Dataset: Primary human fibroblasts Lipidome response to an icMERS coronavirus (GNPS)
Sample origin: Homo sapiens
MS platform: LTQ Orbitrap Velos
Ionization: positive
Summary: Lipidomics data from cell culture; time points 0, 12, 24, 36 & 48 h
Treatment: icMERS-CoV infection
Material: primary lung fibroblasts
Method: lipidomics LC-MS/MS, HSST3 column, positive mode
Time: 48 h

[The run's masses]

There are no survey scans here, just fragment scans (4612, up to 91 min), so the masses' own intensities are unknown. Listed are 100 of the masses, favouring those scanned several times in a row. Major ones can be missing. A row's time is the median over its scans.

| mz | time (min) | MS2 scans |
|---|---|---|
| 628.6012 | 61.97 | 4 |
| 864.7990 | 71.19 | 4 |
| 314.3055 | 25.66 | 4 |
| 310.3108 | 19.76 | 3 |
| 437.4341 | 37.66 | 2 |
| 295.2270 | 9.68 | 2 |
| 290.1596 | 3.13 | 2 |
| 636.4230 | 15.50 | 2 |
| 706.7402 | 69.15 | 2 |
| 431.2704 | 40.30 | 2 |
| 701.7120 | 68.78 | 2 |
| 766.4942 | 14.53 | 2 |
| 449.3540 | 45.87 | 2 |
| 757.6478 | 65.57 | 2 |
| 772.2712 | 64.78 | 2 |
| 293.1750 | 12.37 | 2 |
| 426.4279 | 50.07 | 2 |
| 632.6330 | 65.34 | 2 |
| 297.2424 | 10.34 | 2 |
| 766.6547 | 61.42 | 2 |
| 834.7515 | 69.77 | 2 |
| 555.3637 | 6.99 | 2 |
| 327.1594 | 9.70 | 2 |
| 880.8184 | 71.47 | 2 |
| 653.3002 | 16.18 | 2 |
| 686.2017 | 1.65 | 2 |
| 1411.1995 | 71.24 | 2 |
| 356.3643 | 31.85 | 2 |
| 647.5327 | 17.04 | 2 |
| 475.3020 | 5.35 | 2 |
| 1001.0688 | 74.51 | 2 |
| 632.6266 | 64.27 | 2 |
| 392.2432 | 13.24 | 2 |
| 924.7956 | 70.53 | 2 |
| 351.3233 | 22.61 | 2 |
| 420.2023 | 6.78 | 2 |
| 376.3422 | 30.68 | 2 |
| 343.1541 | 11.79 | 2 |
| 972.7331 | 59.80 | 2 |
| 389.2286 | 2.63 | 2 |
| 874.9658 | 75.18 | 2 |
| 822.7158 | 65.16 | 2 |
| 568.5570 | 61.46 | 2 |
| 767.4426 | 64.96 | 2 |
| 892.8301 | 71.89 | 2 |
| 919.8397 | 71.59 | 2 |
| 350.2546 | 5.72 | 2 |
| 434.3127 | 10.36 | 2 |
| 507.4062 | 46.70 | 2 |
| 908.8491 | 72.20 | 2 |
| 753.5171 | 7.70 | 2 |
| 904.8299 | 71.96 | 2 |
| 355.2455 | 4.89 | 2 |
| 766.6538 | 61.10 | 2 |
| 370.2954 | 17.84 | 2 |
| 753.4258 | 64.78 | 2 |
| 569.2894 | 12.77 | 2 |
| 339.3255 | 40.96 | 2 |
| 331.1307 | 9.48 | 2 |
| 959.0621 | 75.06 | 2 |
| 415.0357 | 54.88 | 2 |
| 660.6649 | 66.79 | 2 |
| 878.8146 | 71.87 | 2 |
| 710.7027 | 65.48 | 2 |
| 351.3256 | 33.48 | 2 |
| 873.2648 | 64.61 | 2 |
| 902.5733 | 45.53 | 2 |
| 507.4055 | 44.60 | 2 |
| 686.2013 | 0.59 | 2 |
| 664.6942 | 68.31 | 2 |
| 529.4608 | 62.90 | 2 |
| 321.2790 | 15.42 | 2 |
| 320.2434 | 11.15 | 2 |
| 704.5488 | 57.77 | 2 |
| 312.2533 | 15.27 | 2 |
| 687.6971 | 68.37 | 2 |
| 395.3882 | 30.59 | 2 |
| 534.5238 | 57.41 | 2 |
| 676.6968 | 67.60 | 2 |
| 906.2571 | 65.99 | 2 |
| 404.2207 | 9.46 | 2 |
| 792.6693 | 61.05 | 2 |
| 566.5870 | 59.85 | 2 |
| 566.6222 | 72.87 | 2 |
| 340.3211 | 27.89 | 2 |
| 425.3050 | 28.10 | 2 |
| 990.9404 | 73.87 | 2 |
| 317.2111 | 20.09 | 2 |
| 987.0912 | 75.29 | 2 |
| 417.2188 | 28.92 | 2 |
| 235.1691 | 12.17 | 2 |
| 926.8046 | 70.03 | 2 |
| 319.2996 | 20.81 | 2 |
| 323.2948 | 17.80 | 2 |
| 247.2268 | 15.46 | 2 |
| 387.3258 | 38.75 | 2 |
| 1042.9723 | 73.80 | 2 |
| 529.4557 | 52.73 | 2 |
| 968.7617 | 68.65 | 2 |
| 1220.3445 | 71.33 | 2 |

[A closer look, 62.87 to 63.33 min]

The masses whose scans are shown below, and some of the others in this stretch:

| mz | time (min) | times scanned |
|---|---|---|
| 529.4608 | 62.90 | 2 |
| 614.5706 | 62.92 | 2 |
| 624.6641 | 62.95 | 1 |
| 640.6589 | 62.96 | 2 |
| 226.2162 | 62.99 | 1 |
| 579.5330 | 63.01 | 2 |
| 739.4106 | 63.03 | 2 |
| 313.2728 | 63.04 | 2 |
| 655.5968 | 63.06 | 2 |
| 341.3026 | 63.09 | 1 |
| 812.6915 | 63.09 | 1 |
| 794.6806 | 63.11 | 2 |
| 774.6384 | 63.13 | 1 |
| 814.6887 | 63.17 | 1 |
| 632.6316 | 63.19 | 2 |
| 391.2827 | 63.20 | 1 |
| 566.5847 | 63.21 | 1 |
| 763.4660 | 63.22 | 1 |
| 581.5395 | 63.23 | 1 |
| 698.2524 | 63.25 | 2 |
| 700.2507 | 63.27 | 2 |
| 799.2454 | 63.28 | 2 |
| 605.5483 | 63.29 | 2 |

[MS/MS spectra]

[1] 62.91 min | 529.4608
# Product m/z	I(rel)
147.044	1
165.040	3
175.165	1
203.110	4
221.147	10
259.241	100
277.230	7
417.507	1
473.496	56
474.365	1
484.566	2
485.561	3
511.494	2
Best ion formula, uncertain: C35H61O3+.
Peaks: m/z 259.241 C19H31+

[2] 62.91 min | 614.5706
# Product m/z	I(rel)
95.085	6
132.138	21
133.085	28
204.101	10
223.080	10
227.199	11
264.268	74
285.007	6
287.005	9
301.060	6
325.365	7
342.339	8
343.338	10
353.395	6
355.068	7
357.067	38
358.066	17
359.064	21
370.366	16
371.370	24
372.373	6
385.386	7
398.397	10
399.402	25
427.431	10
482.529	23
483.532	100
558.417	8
Best ion formula, uncertain: C37H76NO5+. This scan alone may not settle the call.

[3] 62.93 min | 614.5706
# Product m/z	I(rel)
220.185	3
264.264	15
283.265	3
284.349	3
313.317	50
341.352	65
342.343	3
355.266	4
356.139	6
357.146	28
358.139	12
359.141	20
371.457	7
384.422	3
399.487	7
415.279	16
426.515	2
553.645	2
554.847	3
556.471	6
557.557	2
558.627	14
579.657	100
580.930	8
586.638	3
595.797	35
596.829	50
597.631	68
Best ion formula, uncertain: C37H76NO5+. This scan alone may not settle the call. Much of the strong signal is not assigned to this ion.

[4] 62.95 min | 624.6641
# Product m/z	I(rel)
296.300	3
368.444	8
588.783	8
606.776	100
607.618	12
Ion formula C41H86NO2+; adduct and structure open. This scan alone may not settle the call.

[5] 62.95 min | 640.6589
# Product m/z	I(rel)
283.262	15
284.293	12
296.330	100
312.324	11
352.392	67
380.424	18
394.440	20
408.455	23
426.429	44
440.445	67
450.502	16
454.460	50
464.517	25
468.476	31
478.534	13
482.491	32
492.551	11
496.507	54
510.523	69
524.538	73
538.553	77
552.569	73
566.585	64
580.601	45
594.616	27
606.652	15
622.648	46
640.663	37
Losses from the precursor: H2O to 622.648, C2H6O to 594.616. Formula candidates: C41H86NO3+, score 0.84. The first would be C41H85NO3 as [M+H]+. Assuming C41H86NO3+: assigned ions: 622.648 C41H84NO2+, 594.616 C39H80NO2+, 580.601 C38H78NO2+, 566.585 C37H76NO2+, 552.569 C36H74NO2+, 538.553 C35H72NO2+, 524.538 C34H70NO2+, 510.523 C33H68NO2+, 496.507 C32H66NO2+, 492.551 C34H70N+, 482.491 C31H64NO2+, 478.534 C33H68N+, 468.476 C30H62NO2+, 464.517 C32H66N+, 454.460 C29H60NO2+, 450.502 C31H64N+, 440.445 C28H58NO2+, 426.429 C27H56NO2+, 408.455 C28H58N+, 394.440 C27H56N+, 380.424 C26H54N+, 352.392 C24H50N+, 312.324 C20H42NO+, 296.330 C20H42N+, 284.293 C18H38NO+, 283.262 C18H35O2+.

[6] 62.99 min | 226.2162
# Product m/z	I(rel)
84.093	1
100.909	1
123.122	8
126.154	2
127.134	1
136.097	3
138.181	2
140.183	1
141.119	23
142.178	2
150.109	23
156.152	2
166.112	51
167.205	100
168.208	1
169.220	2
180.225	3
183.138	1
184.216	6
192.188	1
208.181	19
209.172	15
Best ion formula, uncertain: C14H28NO+. This scan alone may not settle the call. Much of the strong signal is not assigned to this ion.

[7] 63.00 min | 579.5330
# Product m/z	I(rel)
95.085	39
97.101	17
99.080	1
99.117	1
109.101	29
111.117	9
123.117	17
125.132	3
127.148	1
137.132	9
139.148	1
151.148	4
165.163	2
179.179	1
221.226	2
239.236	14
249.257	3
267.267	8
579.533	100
Best ion formula, uncertain: C37H71O4+.
Peaks: m/z 579.533 precursor; m/z 267.267 C18H35O+; m/z 249.257 C18H33+; m/z 239.236 C16H31O+; m/z 221.226 C16H29+; m/z 165.163 C12H21+; m/z 151.148 C11H19+; m/z 137.132 C10H17+; m/z 125.132 C9H17+; m/z 123.117 C9H15+; m/z 111.117 C8H15+; m/z 109.101 C8H13+; m/z 97.101 C7H13+; m/z 95.085 C7H11+

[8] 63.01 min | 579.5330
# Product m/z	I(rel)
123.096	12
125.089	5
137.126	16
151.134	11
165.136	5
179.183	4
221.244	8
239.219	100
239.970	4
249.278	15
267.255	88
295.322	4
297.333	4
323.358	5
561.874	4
Ion formula C37H71O4+; adduct and structure open. This scan alone may not settle the call.

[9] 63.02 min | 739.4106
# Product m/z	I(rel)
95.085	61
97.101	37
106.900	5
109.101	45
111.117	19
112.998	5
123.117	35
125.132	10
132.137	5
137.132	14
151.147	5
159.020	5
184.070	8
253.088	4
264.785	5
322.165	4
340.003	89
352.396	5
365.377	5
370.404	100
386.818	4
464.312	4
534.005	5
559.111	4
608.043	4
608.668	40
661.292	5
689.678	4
Small ions: 137.132 C10H17+, 132.137 C7H18NO+, 125.132 C9H17+, 123.117 C9H15+, 111.117 C8H15+, 109.101 C8H13+, 97.101 C7H13+, 95.085 C7H11+.

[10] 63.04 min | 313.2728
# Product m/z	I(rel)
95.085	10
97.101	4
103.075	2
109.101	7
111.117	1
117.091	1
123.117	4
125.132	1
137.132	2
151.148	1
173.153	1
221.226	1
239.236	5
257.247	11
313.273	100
Probably MG 16:0, C19H38O4, as [M+H-H2O]+.
Peaks: m/z 313.273 precursor; m/z 257.247 C16H33O2+; m/z 239.236 C16H31O+; m/z 221.226 C16H29+; m/z 173.153 C10H21O2+; m/z 151.148 C11H19+; m/z 137.132 C10H17+; m/z 125.132 C9H17+; m/z 123.117 C9H15+; m/z 117.091 C6H13O2+; m/z 111.117 C8H15+; m/z 109.101 C8H13+; m/z 103.075 C5H11O2+; m/z 97.101 C7H13+; m/z 95.085 C7H11+

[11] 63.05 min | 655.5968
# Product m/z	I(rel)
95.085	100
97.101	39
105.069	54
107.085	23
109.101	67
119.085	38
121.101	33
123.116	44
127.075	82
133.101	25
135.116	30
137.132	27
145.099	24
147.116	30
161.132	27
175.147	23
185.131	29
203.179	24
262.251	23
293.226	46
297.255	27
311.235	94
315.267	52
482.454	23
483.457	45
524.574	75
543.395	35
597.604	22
Small ions: 161.132 C12H17+, 147.116 C11H15+, 135.116 C10H15+, 133.101 C10H13+, 123.116 C9H15+, 121.101 C9H13+, 119.085 C9H11+, 109.101 C8H13+, 105.069 C8H9+, 97.101 C7H13+, 95.085 C7H11+. Formula candidates: C39H79N2O5+, score 0.27; C44H79O3+, score 0.14.

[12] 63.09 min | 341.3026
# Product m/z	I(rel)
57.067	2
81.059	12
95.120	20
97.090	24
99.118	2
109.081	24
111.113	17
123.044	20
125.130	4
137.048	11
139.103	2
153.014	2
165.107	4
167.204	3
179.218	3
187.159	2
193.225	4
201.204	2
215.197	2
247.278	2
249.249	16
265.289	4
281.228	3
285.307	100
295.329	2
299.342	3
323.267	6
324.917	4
Best ion formula, uncertain: C21H41O3+. This scan alone may not settle the call.

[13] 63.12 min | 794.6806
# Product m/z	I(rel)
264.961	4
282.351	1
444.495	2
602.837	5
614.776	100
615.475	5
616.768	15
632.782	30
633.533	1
Ion formula C48H92NO7+; adduct and structure open. This scan alone may not settle the call. Much of the strong signal is not assigned to this ion.

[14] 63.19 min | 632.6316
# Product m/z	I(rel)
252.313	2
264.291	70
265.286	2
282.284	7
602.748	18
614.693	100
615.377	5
Ion formula C42H82NO2+; adduct and structure open. This scan alone may not settle the call. Much of the strong signal is not assigned to this ion.

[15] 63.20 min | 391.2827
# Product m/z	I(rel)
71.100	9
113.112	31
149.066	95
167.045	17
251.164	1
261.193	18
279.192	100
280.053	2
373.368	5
Best ion formula, uncertain: C24H39O4+. This scan alone may not settle the call. Much of the strong signal is not assigned to this ion.

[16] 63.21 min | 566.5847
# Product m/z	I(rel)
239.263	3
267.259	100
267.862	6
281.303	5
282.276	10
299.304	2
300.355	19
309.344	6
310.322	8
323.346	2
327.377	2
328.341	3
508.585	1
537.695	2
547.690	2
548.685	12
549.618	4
Best ion formula, uncertain: C37H76NO2+. This scan alone may not settle the call. Much of the strong signal is not assigned to this ion.

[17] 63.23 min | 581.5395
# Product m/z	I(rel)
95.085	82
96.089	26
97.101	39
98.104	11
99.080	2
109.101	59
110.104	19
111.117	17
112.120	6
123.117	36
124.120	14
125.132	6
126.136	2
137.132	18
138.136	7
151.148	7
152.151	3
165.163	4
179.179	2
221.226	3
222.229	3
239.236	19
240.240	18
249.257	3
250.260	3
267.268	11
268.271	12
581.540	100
Small ions: 151.148 C11H19+, 137.132 C10H17+, 125.132 C9H17+, 123.117 C9H15+, 111.117 C8H15+, 109.101 C8H13+, 97.101 C7H13+, 95.085 C7H11+. Formula candidates: C39H69N2O+, score 0.22.

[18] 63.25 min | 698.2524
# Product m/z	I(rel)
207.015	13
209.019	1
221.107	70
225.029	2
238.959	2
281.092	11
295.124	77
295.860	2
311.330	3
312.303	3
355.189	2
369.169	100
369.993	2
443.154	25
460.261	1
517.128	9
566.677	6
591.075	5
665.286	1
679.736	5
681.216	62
Likely siloxane background ion. This scan alone may not settle the call.

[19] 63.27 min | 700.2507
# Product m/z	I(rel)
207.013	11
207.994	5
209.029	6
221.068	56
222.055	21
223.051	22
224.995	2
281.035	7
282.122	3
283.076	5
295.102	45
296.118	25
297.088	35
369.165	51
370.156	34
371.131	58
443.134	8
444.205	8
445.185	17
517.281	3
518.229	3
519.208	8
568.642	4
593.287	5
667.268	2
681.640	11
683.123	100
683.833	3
Likely siloxane background ion. This scan alone may not settle the call.

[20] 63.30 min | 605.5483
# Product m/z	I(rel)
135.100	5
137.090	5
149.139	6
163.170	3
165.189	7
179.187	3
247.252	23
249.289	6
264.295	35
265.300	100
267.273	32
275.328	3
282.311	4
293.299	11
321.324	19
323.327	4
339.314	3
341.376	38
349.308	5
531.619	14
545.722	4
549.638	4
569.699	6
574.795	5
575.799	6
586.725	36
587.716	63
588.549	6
Ion formula C39H73O4+; adduct and structure open. This scan alone may not settle the call.

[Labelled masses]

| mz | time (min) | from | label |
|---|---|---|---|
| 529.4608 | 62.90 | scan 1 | tentatively C35H61O3+ |
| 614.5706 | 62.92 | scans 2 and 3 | tentatively C37H76NO5+ |
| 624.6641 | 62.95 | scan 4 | probably C41H86NO2+ |
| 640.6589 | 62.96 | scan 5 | unassigned |
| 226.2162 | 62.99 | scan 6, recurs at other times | tentatively C14H28NO+ (the spectrum may be mixed) (perhaps background, or a peak's tail) |
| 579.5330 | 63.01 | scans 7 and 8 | tentatively C37H71O4+ |
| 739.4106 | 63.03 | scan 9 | unassigned |
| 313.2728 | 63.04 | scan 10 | likely MG 16:0, C19H38O4 [M+H-H2O]+ |
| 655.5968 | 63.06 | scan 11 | unassigned |
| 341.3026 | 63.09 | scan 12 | tentatively C21H41O3+ |
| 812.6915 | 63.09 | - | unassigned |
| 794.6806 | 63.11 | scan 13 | probably C48H92NO7+ (the spectrum may be mixed) |
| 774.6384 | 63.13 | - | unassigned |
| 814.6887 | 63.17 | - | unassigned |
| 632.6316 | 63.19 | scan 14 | probably C42H82NO2+ (the spectrum may be mixed) |
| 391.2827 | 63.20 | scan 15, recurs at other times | tentatively C24H39O4+ (the spectrum may be mixed) (perhaps background, or a peak's tail) |
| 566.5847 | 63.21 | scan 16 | tentatively C37H76NO2+ (the spectrum may be mixed) |
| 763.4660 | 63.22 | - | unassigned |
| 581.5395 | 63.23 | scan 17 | unassigned |
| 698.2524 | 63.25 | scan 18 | probably a siloxane background ion |
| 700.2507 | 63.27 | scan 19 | probably a siloxane background ion |
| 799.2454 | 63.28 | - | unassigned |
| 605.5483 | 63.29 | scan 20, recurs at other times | probably C39H73O4+ (perhaps background, or a peak's tail) |